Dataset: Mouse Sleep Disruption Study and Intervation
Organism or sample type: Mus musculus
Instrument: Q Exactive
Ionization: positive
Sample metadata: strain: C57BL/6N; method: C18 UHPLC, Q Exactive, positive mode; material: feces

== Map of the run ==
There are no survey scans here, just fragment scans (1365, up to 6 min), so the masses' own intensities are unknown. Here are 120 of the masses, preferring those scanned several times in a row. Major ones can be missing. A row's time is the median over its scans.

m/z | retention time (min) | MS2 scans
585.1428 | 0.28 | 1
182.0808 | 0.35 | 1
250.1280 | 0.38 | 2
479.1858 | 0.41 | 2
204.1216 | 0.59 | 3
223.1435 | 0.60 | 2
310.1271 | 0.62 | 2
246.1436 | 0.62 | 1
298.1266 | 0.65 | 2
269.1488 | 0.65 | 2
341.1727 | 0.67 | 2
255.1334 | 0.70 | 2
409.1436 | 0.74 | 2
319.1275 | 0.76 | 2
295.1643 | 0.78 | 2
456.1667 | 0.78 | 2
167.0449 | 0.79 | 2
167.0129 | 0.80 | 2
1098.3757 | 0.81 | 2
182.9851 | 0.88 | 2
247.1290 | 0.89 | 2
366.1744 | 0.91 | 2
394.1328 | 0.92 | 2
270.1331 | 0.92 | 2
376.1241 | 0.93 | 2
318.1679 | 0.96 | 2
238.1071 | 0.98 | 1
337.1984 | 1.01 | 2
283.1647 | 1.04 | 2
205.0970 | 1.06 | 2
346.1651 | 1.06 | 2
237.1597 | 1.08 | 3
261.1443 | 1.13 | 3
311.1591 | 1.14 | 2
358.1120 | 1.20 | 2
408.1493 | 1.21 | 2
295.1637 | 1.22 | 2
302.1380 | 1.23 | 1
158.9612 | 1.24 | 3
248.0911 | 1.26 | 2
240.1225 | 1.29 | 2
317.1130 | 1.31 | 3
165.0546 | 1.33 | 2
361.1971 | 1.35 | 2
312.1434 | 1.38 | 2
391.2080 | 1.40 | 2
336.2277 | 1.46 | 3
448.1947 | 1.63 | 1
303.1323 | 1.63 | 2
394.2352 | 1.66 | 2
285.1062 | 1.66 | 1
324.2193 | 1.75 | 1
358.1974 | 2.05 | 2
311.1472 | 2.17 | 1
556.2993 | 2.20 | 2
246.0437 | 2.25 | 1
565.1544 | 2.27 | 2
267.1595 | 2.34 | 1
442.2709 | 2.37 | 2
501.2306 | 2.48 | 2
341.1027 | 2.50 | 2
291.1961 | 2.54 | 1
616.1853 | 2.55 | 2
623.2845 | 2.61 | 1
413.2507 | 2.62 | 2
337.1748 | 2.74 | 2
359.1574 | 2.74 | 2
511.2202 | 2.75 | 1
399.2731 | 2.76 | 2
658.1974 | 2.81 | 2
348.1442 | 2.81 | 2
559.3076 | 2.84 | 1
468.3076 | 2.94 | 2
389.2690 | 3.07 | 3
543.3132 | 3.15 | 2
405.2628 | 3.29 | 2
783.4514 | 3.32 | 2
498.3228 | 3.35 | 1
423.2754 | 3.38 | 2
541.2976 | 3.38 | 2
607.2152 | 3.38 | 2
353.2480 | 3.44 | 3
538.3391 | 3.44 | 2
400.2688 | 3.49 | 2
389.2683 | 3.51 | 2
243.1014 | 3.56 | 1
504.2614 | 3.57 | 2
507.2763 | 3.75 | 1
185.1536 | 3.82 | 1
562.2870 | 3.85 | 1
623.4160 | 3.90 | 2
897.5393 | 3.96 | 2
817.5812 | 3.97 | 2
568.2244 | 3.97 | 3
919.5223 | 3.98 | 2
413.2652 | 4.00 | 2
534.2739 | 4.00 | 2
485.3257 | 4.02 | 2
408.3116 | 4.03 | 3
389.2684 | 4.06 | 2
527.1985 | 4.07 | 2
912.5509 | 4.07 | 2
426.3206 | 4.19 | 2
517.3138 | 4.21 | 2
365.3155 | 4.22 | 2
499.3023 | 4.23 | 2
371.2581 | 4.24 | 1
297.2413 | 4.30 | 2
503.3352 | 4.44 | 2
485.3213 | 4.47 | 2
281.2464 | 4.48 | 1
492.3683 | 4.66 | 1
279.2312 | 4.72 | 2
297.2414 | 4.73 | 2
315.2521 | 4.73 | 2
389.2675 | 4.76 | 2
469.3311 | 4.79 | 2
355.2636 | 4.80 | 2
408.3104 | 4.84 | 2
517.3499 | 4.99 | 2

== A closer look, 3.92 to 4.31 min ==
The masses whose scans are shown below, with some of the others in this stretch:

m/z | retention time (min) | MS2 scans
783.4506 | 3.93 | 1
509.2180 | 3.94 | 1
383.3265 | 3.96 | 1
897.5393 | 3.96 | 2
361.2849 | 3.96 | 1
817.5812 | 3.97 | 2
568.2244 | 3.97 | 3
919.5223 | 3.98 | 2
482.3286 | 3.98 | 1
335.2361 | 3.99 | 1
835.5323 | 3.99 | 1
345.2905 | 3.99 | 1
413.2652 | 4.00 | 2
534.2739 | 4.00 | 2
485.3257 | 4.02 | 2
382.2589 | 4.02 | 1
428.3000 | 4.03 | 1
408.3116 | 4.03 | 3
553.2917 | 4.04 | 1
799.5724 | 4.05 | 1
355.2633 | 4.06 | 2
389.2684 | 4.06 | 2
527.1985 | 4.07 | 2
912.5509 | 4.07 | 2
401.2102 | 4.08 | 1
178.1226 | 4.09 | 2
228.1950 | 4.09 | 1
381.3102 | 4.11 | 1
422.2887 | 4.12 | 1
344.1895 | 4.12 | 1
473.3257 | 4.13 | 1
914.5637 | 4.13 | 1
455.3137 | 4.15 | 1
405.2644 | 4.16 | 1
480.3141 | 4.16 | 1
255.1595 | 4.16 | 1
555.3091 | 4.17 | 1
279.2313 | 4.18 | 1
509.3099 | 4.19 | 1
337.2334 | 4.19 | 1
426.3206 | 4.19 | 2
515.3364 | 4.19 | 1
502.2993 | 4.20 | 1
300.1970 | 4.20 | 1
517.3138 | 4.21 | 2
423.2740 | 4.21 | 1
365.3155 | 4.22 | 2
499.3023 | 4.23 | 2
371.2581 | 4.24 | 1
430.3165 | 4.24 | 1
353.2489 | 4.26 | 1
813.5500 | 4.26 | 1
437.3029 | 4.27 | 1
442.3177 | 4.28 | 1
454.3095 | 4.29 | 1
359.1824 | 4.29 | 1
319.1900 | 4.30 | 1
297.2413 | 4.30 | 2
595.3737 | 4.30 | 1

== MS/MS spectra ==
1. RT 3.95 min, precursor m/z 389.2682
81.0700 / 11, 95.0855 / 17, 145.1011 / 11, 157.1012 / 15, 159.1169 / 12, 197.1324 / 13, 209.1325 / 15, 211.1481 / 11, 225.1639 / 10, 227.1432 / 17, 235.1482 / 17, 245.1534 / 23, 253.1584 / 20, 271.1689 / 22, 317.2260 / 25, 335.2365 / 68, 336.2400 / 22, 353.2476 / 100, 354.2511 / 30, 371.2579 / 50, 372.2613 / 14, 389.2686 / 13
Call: Likely 7-Ketodeoxycholic acid, CC(CCC(=O)O)C1CCC2C3C(=O)CC4CC(O)CCC4(C)C3CC(O)C12C (C24H38O5, [M+H-H2O]+). (p = 0.70). Likely class: Steroids and steroid derivatives.
Annotated peaks:
389.2686 = C24H37O4+ precursor
371.2579 = C24H35O3+ loss of H2O
353.2476 = C24H33O2+ loss of 2 H2O
335.2365 = C24H31O+ loss of 3 H2O
317.2260 = C24H29+
271.1689 = C18H23O2+
245.1534 = C16H21O2+
227.1432 = C16H19O+
225.1639 = C17H21+
211.1481 = C16H19+
209.1325 = C16H17+
197.1324 = C15H17+
159.1169 = C12H15+
157.1012 = C12H13+
145.1011 = C11H13+
95.0855 = C7H11+
81.0700 = C6H9+
Structure candidates, most likely first:
7-Ketodeoxycholic acid, CC(CCC(=O)O)C1CCC2C3C(=O)CC4CC(O)CCC4(C)C3CC(O)C12C as [M+H-H2O]+ (0.70)
CC(CCC(=O)O)C1CCC2C3=CCC4CC(O)CCC4(C)C3=CC(O)C21C as [M+H]+ (0.04)
not listed (0.26)

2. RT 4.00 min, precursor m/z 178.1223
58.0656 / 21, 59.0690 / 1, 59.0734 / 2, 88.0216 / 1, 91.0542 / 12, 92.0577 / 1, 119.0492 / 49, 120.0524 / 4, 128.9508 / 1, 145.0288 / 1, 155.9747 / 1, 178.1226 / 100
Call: The ion is C11H16NO+. (p = 1.00).
Annotated peaks:
178.1226 = C11H16NO+ precursor
119.0492 = C8H7O+ loss of C3H9N
91.0542 = C7H7+ loss of C4H9NO
58.0656 = C3H8N+
Structure candidates for C11H16NO [M]+, most likely first:
(3-formylphenyl)methyl-trimethylazanium, C[N+](C)(C)Cc1cccc(C=O)c1 (0.34)
(2-formylphenyl)methyl-trimethylazanium, C[N+](C)(C)Cc1ccccc1C=O (0.27)
trimethyl(phenacyl)azanium, C[N+](C)(C)CC(=O)c1ccccc1 (0.16)
(4-formylphenyl)methyl-trimethylazanium, C[N+](C)(C)Cc1ccc(C=O)cc1 (0.04)
not listed (0.19)

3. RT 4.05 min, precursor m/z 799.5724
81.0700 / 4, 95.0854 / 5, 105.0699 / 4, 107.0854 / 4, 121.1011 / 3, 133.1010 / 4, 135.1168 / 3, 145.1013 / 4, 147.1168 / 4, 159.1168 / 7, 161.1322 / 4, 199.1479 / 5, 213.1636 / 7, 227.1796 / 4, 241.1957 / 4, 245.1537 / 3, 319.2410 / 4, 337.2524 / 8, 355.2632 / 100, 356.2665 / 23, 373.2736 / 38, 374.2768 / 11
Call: The ion is C48H79O9+. Another ion of the same compound would help confirm this. (p = 0.93).
Annotated peaks:
373.2736 = C24H37O3+
355.2632 = C24H35O2+
337.2524 = C24H33O+
227.1796 = C17H23+
213.1636 = C16H21+
199.1479 = C15H19+
159.1168 = C12H15+
147.1168 = C11H15+
145.1013 = C11H13+
107.0854 = C8H11+
95.0854 = C7H11+
81.0700 = C6H9+

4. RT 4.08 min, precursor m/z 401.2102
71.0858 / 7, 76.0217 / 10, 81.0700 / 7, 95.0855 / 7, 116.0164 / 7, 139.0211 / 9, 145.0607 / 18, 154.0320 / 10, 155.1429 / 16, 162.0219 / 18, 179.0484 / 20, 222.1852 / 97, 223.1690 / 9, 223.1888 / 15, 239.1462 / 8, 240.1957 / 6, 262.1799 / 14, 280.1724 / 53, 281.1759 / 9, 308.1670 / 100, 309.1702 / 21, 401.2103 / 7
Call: C19H33N2O5S+; most likely C19H32N2O5S as [M+H]+. No structure assigned. (p = 0.80).
Annotated peaks:
401.2103 = C19H33N2O5S+ precursor
308.1670 = C17H26NO2S+ loss of C2H7NO3
280.1724 = C16H26NOS+
262.1799 = C16H24NO2+
240.1957 = C14H26NO2+
239.1462 = C14H23OS+
223.1690 = C14H23O2+
222.1852 = C14H24NO+
162.0219 = C5H8NO3S+
155.1429 = C10H19O+
154.0320 = C7H8NOS+
145.0607 = C5H9N2O3+
139.0211 = C7H7OS+
116.0164 = C4H6NOS+
95.0855 = C7H11+
81.0700 = C6H9+
76.0217 = C2H6NS+
71.0858 = C5H11+

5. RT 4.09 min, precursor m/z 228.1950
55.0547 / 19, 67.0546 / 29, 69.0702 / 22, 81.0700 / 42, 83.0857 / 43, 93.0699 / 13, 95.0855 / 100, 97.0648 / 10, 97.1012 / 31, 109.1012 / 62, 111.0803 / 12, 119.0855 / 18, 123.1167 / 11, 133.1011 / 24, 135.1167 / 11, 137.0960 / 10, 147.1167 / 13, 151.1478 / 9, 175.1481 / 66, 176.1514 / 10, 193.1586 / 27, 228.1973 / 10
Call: The ion is C13H26NO2+. (p = 1.00).
Annotated peaks:
228.1973 = C13H26NO2+ precursor
193.1586 = C13H21O+ loss of H2O + NH3
175.1481 = C13H19+ loss of 2 H2O + NH3
151.1478 = C11H19+ loss of C2H7NO2
147.1167 = C11H15+
135.1167 = C10H15+
133.1011 = C10H13+
123.1167 = C9H15+
119.0855 = C9H11+
111.0803 = C7H11O+
109.1012 = C8H13+
97.1012 = C7H13+
97.0648 = C6H9O+
95.0855 = C7H11+
93.0699 = C7H9+
83.0857 = C6H11+
81.0700 = C6H9+
69.0702 = C5H9+
67.0546 = C5H7+
55.0547 = C4H7+

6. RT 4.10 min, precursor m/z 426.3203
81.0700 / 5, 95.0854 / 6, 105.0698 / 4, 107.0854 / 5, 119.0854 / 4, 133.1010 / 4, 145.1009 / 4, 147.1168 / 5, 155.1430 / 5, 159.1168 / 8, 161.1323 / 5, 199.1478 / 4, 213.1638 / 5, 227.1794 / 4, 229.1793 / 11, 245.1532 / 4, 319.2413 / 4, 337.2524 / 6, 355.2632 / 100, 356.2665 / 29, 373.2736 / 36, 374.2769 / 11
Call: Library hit: cholic acid; C24H40O5; [M+NH4]+; CC(CCC(=O)O)C1CCC2C3C(O)CC4CC(O)CCC4(C)C3CC(O)C12C.
Annotated peaks:
373.2736 = C24H37O3+ loss of 2 H2O + NH3
355.2632 = C24H35O2+
337.2524 = C24H33O+
227.1794 = C17H23+
213.1638 = C16H21+
199.1478 = C15H19+
161.1323 = C12H17+
159.1168 = C12H15+
147.1168 = C11H15+
145.1009 = C11H13+
133.1010 = C10H13+
119.0854 = C9H11+
107.0854 = C8H11+
105.0698 = C8H9+
95.0854 = C7H11+
81.0700 = C6H9+

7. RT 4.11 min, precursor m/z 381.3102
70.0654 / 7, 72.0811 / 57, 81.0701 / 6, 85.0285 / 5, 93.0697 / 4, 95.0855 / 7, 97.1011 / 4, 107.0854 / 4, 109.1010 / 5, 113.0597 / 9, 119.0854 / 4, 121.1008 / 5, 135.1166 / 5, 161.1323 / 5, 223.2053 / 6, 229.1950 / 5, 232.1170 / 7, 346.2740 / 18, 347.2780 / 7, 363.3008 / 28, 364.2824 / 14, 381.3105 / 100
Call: The ion is C22H41N2O3+. (p = 0.99).
Annotated peaks:
381.3105 = C22H41N2O3+ precursor
364.2824 = C22H38NO3+ loss of NH3
363.3008 = C22H39N2O2+ loss of H2O
346.2740 = C22H36NO2+ loss of H2O + NH3
223.2053 = C15H27O+
161.1323 = C12H17+
135.1166 = C10H15+
121.1008 = C9H13+
119.0854 = C9H11+
113.0597 = C6H9O2+
109.1010 = C8H13+
107.0854 = C8H11+
97.1011 = C7H13+
95.0855 = C7H11+
93.0697 = C7H9+
85.0285 = C4H5O2+
81.0701 = C6H9+
72.0811 = C4H10N+
70.0654 = C4H8N+

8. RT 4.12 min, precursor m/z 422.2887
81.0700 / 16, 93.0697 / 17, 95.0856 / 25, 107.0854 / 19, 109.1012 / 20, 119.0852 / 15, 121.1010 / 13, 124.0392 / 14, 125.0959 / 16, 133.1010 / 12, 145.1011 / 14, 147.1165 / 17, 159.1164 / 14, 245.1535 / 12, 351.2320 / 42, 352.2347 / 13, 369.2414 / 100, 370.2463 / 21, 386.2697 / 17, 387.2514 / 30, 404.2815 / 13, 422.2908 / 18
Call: The ion is C24H40NO5+. (p = 1.00).
Annotated peaks:
422.2908 = C24H40NO5+ precursor
404.2815 = C24H38NO4+ loss of H2O
387.2514 = C24H35O4+ loss of H2O + NH3
386.2697 = C24H36NO3+ loss of 2 H2O
369.2414 = C24H33O3+ loss of 2 H2O + NH3
351.2320 = C24H31O2+
245.1535 = C16H21O2+
159.1164 = C12H15+
147.1165 = C11H15+
145.1011 = C11H13+
133.1010 = C10H13+
125.0959 = C8H13O+
121.1010 = C9H13+
119.0852 = C9H11+
109.1012 = C8H13+
107.0854 = C8H11+
95.0856 = C7H11+
93.0697 = C7H9+
81.0700 = C6H9+

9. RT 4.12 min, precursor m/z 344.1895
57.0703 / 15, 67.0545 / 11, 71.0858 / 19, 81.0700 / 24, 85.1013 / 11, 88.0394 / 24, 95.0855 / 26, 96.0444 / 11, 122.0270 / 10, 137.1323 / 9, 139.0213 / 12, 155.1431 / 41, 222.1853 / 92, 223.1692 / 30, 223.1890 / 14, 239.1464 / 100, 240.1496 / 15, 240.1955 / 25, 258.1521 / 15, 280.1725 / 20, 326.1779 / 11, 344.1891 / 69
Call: C17H30NO4S+; most likely C17H29NO4S as [M+H]+. No structure assigned. (p = 0.78).
Annotated peaks:
344.1891 = C17H30NO4S+ precursor
326.1779 = C17H28NO3S+ loss of H2O
280.1725 = C16H26NOS+ loss of CH2O2 + H2O
258.1521 = C13H24NO2S+ loss of C4H6O2
240.1955 = C14H26NO2+
239.1464 = C14H23OS+
223.1692 = C14H23O2+
222.1853 = C14H24NO+
155.1431 = C10H19O+
139.0213 = C7H7OS+
137.1323 = C10H17+
122.0270 = C3H8NO2S+
96.0444 = C5H6NO+
95.0855 = C7H11+
88.0394 = C3H6NO2+
85.1013 = C6H13+
81.0700 = C6H9+
71.0858 = C5H11+
67.0545 = C5H7+
57.0703 = C4H9+

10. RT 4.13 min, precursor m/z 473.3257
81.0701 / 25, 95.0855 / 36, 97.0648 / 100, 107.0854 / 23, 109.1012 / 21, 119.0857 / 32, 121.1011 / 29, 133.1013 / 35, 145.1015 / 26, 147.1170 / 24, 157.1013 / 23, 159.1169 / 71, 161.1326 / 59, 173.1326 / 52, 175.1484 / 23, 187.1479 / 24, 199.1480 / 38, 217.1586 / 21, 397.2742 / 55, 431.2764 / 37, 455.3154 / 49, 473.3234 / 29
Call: The ion is C29H45O5+. (p = 1.00).
Annotated peaks:
473.3234 = C29H45O5+ precursor
455.3154 = C29H43O4+ loss of H2O
431.2764 = C26H39O5+ loss of C3H6
397.2742 = C26H37O3+ loss of C3H8O2
217.1586 = C15H21O+
199.1480 = C15H19+
187.1479 = C14H19+
175.1484 = C13H19+
173.1326 = C13H17+
161.1326 = C12H17+
159.1169 = C12H15+
157.1013 = C12H13+
147.1170 = C11H15+
145.1015 = C11H13+
133.1013 = C10H13+
121.1011 = C9H13+
119.0857 = C9H11+
109.1012 = C8H13+
107.0854 = C8H11+
97.0648 = C6H9O+
95.0855 = C7H11+
81.0701 = C6H9+

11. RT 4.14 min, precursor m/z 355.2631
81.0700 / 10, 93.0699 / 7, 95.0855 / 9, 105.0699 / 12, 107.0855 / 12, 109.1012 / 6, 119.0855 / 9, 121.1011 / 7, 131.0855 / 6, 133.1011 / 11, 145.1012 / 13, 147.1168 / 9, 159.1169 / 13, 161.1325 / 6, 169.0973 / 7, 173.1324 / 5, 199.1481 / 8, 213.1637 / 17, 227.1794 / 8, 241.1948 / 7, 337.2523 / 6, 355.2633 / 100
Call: The ion is C24H35O2+. Possibly formed in the source. (p = 1.00).
Annotated peaks:
355.2633 = C24H35O2+ precursor
337.2523 = C24H33O+ loss of H2O
241.1948 = C18H25+
227.1794 = C17H23+
213.1637 = C16H21+
199.1481 = C15H19+
173.1324 = C13H17+
161.1325 = C12H17+
159.1169 = C12H15+
147.1168 = C11H15+
145.1012 = C11H13+
133.1011 = C10H13+
131.0855 = C10H11+
121.1011 = C9H13+
119.0855 = C9H11+
109.1012 = C8H13+
107.0855 = C8H11+
105.0699 = C8H9+
95.0855 = C7H11+
93.0699 = C7H9+
81.0700 = C6H9+

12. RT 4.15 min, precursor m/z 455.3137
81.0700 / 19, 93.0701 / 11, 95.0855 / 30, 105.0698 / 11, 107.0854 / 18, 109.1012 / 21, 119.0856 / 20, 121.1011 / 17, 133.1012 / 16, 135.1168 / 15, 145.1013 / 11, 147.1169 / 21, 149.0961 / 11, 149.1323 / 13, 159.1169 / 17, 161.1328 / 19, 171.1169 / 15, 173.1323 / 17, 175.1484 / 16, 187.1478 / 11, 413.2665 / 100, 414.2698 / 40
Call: Ion formula probably C29H43O4+. Another ion of the same compound would help confirm this. (p = 0.86).
Annotated peaks:
413.2665 = C26H37O4+ loss of C3H6
187.1478 = C14H19+
175.1484 = C13H19+
173.1323 = C13H17+
171.1169 = C13H15+
161.1328 = C12H17+
159.1169 = C12H15+
149.1323 = C11H17+
149.0961 = C10H13O+
147.1169 = C11H15+
145.1013 = C11H13+
135.1168 = C10H15+
133.1012 = C10H13+
121.1011 = C9H13+
119.0856 = C9H11+
109.1012 = C8H13+
107.0854 = C8H11+
105.0698 = C8H9+
95.0855 = C7H11+
93.0701 = C7H9+
81.0700 = C6H9+

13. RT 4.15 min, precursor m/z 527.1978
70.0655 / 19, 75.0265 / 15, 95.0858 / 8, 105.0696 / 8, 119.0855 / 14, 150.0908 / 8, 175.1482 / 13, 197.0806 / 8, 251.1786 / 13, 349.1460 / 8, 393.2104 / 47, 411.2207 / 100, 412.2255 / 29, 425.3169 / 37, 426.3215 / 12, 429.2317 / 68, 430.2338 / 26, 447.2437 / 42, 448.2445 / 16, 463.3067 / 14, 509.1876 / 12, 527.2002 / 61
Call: Candidate ion formulas, none certain: C31H31N2O4S+ 0.09. Neutral losses: H2O to 509.1876. Low-mass fragments fit 119.0855 C9H11+, 105.0696 C8H9+, 95.0858 C7H11+, 70.0655 C4H8N+. Commonly read as 70.0655 (proline immonium), though other structures fit.

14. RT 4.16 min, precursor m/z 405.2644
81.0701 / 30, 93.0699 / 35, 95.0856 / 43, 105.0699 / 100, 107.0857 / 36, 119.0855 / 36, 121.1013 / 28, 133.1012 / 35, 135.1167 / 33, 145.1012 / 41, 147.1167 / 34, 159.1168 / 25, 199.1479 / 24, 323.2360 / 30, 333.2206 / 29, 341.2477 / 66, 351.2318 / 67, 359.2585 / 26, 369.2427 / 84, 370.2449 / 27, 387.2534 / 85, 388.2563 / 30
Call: Ion formula probably C24H37O5+. (p = 0.90).
Annotated peaks:
387.2534 = C24H35O4+ loss of H2O
369.2427 = C24H33O3+ loss of 2 H2O
359.2585 = C23H35O3+ loss of CH2O2
351.2318 = C24H31O2+ loss of 3 H2O
341.2477 = C23H33O2+ loss of CH2O2 + H2O
333.2206 = C24H29O+
323.2360 = C23H31O+
199.1479 = C15H19+
159.1168 = C12H15+
147.1167 = C11H15+
145.1012 = C11H13+
135.1167 = C10H15+
133.1012 = C10H13+
121.1013 = C9H13+
119.0855 = C9H11+
107.0857 = C8H11+
105.0699 = C8H9+
95.0856 = C7H11+
93.0699 = C7H9+
81.0701 = C6H9+

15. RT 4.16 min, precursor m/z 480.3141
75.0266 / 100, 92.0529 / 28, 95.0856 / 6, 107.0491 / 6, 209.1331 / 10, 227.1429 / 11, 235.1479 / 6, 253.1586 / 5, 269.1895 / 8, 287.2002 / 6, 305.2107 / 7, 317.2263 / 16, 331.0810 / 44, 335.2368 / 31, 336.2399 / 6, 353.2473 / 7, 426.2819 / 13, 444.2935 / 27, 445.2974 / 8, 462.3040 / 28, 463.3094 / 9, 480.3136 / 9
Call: C27H46NO4S+; most likely C27H45NO4S as [M+H]+. No structure assigned. (p = 0.90).
Annotated peaks:
480.3136 = C27H46NO4S+ precursor
462.3040 = C27H44NO3S+ loss of H2O
444.2935 = C27H42NO2S+ loss of 2 H2O
426.2819 = C27H40NOS+ loss of 3 H2O
353.2473 = C24H33O2+
335.2368 = C24H31O+
317.2263 = C24H29+
305.2107 = C19H29O3+
287.2002 = C19H27O2+
269.1895 = C19H25O+
253.1586 = C18H21O+
235.1479 = C18H19+
227.1429 = C16H19O+
209.1331 = C16H17+
107.0491 = C7H7O+
95.0856 = C7H11+
92.0529 = C3H10NS+
75.0266 = C3H7S+
Structure candidates for C27H45NO4S [M+H]+, most likely first:
CSCCNC(=O)CCC(C)C1CCC2C3C(O)CC4CC(O)CCC4(C)C3CC(=O)C12C (in silico) (0.14)
not listed (0.86)

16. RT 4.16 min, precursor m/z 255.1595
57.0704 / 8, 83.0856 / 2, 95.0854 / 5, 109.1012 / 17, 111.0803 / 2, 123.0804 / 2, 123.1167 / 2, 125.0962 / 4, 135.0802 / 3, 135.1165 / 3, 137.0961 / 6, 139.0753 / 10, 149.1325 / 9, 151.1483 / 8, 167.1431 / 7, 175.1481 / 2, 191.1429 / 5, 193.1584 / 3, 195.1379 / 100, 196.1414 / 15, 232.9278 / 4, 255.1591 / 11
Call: C14H23O4+; most likely C14H22O4 as [M+H]+. No structure assigned. (p = 0.91).
Annotated peaks:
255.1591 = C14H23O4+ precursor
195.1379 = C12H19O2+ loss of C2H4O2
191.1429 = C13H19O+ loss of CH2O2 + H2O
167.1431 = C11H19O+ loss of C3H4O3
151.1483 = C11H19+
149.1325 = C11H17+
139.0753 = C8H11O2+
137.0961 = C9H13O+
109.1012 = C8H13+
95.0854 = C7H11+
57.0704 = C4H9+

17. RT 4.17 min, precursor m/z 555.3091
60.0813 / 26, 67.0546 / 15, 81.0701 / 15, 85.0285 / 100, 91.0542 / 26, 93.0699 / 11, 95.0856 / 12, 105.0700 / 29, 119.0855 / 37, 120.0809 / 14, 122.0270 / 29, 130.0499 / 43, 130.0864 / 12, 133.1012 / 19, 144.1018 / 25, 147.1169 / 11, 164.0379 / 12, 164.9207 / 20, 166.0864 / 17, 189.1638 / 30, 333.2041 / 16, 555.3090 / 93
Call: Candidate ion formulas, none certain: C28H47N2O7S+ 0.10. Low-mass fragments fit 147.1169 C11H15+, 133.1012 C10H13+, 130.0864 C6H12NO2+, 130.0499 C5H8NO3+, 120.0809 C8H10N+, 119.0855 C9H11+, 105.0700 C8H9+, 95.0856 C7H11+, 93.0699 C7H9+, 91.0542 C7H7+, 85.0285 C4H5O2+, 81.0701 C6H9+, 67.0546 C5H7+, 60.0813 C3H10N+. Commonly read as 91.0542 (benzyl or tropylium), 85.0285 (the acylcarnitine marker), though other structures fit.

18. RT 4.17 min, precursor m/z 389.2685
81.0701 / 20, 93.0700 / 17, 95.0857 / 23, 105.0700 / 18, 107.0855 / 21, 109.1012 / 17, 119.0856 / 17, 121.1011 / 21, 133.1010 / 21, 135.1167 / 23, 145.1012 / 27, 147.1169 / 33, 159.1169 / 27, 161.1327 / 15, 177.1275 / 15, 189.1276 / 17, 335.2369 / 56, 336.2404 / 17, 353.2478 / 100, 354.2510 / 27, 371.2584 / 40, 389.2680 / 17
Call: The ion is C24H37O4+. (p = 1.00).
Annotated peaks:
389.2680 = C24H37O4+ precursor
371.2584 = C24H35O3+ loss of H2O
353.2478 = C24H33O2+ loss of 2 H2O
335.2369 = C24H31O+ loss of 3 H2O
189.1276 = C13H17O+
177.1275 = C12H17O+
161.1327 = C12H17+
159.1169 = C12H15+
147.1169 = C11H15+
145.1012 = C11H13+
135.1167 = C10H15+
133.1010 = C10H13+
121.1011 = C9H13+
119.0856 = C9H11+
109.1012 = C8H13+
107.0855 = C8H11+
105.0700 = C8H9+
95.0857 = C7H11+
93.0700 = C7H9+
81.0701 = C6H9+

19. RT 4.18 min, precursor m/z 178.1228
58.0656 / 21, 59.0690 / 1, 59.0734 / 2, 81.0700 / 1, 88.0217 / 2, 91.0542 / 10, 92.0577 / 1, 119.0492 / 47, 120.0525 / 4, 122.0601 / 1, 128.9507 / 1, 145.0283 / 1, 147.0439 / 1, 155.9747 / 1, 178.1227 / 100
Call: The ion is C11H16NO+. (p = 1.00). Likely class: Benzene and substituted derivatives.
Annotated peaks:
178.1227 = C11H16NO+ precursor
119.0492 = C8H7O+ loss of C3H9N
91.0542 = C7H7+ loss of C4H9NO
58.0656 = C3H8N+
Structure candidates for C11H16NO [M]+, most likely first:
(3-formylphenyl)methyl-trimethylazanium, C[N+](C)(C)Cc1cccc(C=O)c1 (0.34)
(2-formylphenyl)methyl-trimethylazanium, C[N+](C)(C)Cc1ccccc1C=O (0.27)
trimethyl(phenacyl)azanium, C[N+](C)(C)CC(=O)c1ccccc1 (0.16)
(4-formylphenyl)methyl-trimethylazanium, C[N+](C)(C)Cc1ccc(C=O)cc1 (0.04)
not listed (0.19)

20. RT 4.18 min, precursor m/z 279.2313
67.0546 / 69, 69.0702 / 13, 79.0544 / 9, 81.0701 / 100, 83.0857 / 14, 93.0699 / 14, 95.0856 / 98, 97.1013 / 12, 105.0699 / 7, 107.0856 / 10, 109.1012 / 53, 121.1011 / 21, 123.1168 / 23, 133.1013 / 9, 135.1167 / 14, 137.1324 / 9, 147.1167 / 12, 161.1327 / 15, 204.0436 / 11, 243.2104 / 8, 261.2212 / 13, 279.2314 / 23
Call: The ion is C18H31O2+. (p = 1.00).
Annotated peaks:
279.2314 = C18H31O2+ precursor
261.2212 = C18H29O+ loss of H2O
243.2104 = C18H27+ loss of 2 H2O
161.1327 = C12H17+
147.1167 = C11H15+
137.1324 = C10H17+
135.1167 = C10H15+
133.1013 = C10H13+
123.1168 = C9H15+
121.1011 = C9H13+
109.1012 = C8H13+
107.0856 = C8H11+
105.0699 = C8H9+
97.1013 = C7H13+
95.0856 = C7H11+
93.0699 = C7H9+
83.0857 = C6H11+
81.0701 = C6H9+
79.0544 = C6H7+
69.0702 = C5H9+
67.0546 = C5H7+

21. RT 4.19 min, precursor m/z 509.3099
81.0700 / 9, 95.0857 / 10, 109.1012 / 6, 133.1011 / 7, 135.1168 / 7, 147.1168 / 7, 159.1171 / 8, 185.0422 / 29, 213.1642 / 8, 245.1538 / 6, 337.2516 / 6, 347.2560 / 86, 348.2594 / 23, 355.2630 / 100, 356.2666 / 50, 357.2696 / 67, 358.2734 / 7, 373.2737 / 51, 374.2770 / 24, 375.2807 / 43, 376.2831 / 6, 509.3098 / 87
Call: Neutral losses: C6H10O5 to 347.2560. Low-mass fragments fit 159.1171 C12H15+, 147.1168 C11H15+, 135.1168 C10H15+, 133.1011 C10H13+, 109.1012 C8H13+, 95.0857 C7H11+, 81.0700 C6H9+.

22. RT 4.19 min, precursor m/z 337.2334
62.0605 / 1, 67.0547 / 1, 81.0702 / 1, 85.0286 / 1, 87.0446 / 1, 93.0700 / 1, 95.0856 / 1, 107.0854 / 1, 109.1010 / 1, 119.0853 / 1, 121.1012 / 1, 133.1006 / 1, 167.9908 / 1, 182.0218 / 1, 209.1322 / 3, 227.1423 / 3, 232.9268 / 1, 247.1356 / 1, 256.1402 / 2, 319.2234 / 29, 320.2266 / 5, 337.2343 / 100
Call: C18H34NaO4+; most likely C18H34O4 as [M+Na]+. No structure assigned. (p = 0.94).
Annotated peaks:
337.2343 = C18H34NaO4+ precursor
319.2234 = C18H32NaO3+ loss of H2O
95.0856 = C7H11+

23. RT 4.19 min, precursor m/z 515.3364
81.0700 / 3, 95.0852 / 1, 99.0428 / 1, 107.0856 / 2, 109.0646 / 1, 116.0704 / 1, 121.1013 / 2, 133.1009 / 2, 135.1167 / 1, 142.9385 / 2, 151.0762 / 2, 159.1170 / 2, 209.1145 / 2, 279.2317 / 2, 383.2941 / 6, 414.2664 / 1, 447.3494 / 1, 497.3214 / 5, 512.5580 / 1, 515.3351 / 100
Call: Ion formula probably C31H47O6+. (p = 0.54).
Annotated peaks:
515.3351 = C31H47O6+ precursor
383.2941 = C26H39O2+
279.2317 = C18H31O2+
159.1170 = C12H15+
151.0762 = C9H11O2+
135.1167 = C10H15+
133.1009 = C10H13+
121.1013 = C9H13+
109.0646 = C7H9O+
107.0856 = C8H11+
95.0852 = C7H11+
81.0700 = C6H9+
Structure candidates for C31H46O6 [M+H]+, most likely first:
C=C1CC(C)CC2CC=CC(CC=CC(=O)OC(C(O)C=CC3CCCC(C)C3)CC3OC3C(O)C1)O2 (0.13)
C=C1CCCC2CC=CC(CCCC(=O)OC(CC(C=CC3CC(C)=CCO3)OC)CC=CC(O)C1)O2 (0.06)
not listed (0.81)

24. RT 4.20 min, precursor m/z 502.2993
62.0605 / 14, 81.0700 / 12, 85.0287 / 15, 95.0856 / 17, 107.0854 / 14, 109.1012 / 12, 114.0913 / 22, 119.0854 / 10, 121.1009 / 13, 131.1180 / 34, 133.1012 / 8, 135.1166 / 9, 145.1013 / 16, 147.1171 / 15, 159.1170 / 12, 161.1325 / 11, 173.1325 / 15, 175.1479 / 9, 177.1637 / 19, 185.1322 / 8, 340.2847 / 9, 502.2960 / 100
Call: Appears at about the same time as scan 15, and together they fit one molecule, C27H45NO4S, as [M+H]+ there and [M+Na]+ here. Without that clue: Low-mass fragments fit 173.1325 C13H17+, 161.1325 C12H17+, 159.1170 C12H15+, 147.1171 C11H15+, 145.1013 C11H13+, 135.1166 C10H15+, 133.1012 C10H13+, 121.1009 C9H13+, 119.0854 C9H11+, 109.1012 C8H13+, 107.0854 C8H11+, 95.0856 C7H11+, 85.0287 C4H5O2+, 81.0700 C6H9+, 62.0605 C2H8NO+.

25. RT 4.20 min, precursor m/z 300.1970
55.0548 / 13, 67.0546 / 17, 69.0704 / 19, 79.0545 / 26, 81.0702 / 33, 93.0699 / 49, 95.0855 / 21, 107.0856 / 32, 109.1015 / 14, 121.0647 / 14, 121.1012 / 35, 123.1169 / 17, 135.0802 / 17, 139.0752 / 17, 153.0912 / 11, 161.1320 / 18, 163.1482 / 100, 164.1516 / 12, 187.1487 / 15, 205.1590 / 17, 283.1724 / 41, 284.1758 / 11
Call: The ion is C16H30NO2S+. (p = 0.93).
Annotated peaks:
283.1724 = C16H27O2S+ loss of NH3
205.1590 = C14H21O+
187.1487 = C14H19+
163.1482 = C12H19+
161.1320 = C12H17+
153.0912 = C9H13O2+
139.0752 = C8H11O2+
135.0802 = C9H11O+
123.1169 = C9H15+
121.1012 = C9H13+
121.0647 = C8H9O+
109.1015 = C8H13+
107.0856 = C8H11+
95.0855 = C7H11+
93.0699 = C7H9+
81.0702 = C6H9+
79.0545 = C6H7+
69.0704 = C5H9+
67.0546 = C5H7+
55.0548 = C4H7+

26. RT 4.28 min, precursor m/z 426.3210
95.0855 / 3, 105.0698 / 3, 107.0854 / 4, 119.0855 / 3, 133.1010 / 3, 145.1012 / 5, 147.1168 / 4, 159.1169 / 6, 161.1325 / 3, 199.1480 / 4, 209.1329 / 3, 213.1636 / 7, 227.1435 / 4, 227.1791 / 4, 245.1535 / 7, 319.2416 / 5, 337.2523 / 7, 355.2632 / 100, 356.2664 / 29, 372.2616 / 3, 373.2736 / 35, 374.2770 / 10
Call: [M+NH4]+, C24H40O5, CC(CCC(=O)O)C1CCC2C3C(O)CC4CC(O)CCC4(C)C3CC(O)C12C, cholic acid [level 2].
Annotated peaks:
373.2736 = C24H37O3+ loss of 2 H2O + NH3
355.2632 = C24H35O2+
337.2523 = C24H33O+
227.1791 = C17H23+
227.1435 = C16H19O+
213.1636 = C16H21+
209.1329 = C16H17+
199.1480 = C15H19+
161.1325 = C12H17+
159.1169 = C12H15+
147.1168 = C11H15+
145.1012 = C11H13+
133.1010 = C10H13+
119.0855 = C9H11+
107.0854 = C8H11+
105.0698 = C8H9+
95.0855 = C7H11+

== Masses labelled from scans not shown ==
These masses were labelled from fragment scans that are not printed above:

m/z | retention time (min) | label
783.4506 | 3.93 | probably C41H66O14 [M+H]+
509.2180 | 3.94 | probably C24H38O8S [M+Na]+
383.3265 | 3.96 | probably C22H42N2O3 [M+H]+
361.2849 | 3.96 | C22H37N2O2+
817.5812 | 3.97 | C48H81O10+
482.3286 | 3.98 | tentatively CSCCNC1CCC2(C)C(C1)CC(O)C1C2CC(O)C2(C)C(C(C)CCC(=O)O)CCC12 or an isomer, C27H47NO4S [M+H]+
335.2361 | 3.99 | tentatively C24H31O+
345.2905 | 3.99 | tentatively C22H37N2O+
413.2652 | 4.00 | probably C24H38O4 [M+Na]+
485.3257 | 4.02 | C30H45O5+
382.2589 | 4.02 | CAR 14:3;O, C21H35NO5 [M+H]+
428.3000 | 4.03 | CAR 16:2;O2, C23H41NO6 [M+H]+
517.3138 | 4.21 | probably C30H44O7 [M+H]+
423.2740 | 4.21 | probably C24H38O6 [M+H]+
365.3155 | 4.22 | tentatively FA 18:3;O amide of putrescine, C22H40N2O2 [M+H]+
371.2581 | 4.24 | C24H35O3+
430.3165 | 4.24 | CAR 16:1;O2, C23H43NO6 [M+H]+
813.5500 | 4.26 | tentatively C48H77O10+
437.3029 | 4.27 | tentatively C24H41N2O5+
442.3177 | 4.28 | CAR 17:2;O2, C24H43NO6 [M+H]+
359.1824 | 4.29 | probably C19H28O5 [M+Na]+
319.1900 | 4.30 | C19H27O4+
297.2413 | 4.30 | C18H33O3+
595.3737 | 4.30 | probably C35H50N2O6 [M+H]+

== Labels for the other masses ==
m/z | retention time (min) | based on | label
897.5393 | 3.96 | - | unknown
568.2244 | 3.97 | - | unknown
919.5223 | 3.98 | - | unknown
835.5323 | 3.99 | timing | probably [2M+Na]+ of the molecule that gives 389.2684 (likely 7-Ketodeoxycholic acid)
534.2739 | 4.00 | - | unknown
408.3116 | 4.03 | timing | probably [M+NH4]+ of the molecule that gives 413.2652 (C24H38O4)
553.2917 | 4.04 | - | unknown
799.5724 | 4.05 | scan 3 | probably C48H79O9+
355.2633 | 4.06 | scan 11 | C24H35O2+
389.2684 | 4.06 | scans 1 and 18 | likely 7-Ketodeoxycholic acid, C24H38O5 [M+H-H2O]+
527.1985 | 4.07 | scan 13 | unknown
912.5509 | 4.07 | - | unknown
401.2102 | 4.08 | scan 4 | probably C19H32N2O5S [M+H]+
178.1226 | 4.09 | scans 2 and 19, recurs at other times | C11H16NO+ (perhaps background, or a peak's tail)
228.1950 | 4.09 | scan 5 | C13H26NO2+
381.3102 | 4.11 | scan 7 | C22H41N2O3+
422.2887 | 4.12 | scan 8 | C24H40NO5+
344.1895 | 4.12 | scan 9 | probably C17H29NO4S [M+H]+
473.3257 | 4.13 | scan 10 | C29H45O5+
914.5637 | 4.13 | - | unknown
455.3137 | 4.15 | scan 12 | tentatively C29H43O4+
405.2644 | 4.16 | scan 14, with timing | probably [M+H-H2O]+ of the molecule that gives 423.2740 (C24H38O6)
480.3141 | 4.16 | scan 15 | probably C27H45NO4S [M+H]+
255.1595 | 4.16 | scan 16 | probably C14H22O4 [M+H]+
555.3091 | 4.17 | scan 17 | unknown
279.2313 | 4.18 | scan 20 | C18H31O2+
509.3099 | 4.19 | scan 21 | unknown
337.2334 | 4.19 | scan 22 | probably C18H34O4 [M+Na]+
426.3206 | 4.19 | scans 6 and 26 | putatively cholic acid, C24H40O5 [M+NH4]+
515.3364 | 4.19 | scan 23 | tentatively C31H47O6+
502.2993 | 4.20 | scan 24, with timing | probably [M+Na]+ of the molecule that gives 480.3141 (C27H45NO4S)
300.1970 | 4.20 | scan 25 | C16H30NO2S+
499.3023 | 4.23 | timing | probably [M+H-H2O]+ of the molecule that gives 517.3138 (C30H44O7)
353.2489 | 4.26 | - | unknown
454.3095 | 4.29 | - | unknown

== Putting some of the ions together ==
- At 4.00 min, 2 masses probably come from one molecule, C24H38O4: 413.2652 [M+Na]+ and 408.3116 [M+NH4]+.
- At 4.06 min, 2 masses probably come from one molecule, likely 7-Ketodeoxycholic acid (C24H38O5): 389.2684 [M+H-H2O]+ and 835.5323 [2M+Na]+.
- At 4.16 min, 2 masses probably come from one molecule, C27H45NO4S: 480.3141 [M+H]+ and 502.2993 [M+Na]+.
- At 4.21 min, 2 masses probably come from one molecule, C30H44O7: 517.3138 [M+H]+ and 499.3023 [M+H-H2O]+.
- At 4.21 min, 2 masses probably come from one molecule, C24H38O6: 423.2740 [M+H]+ and 405.2644 [M+H-H2O]+.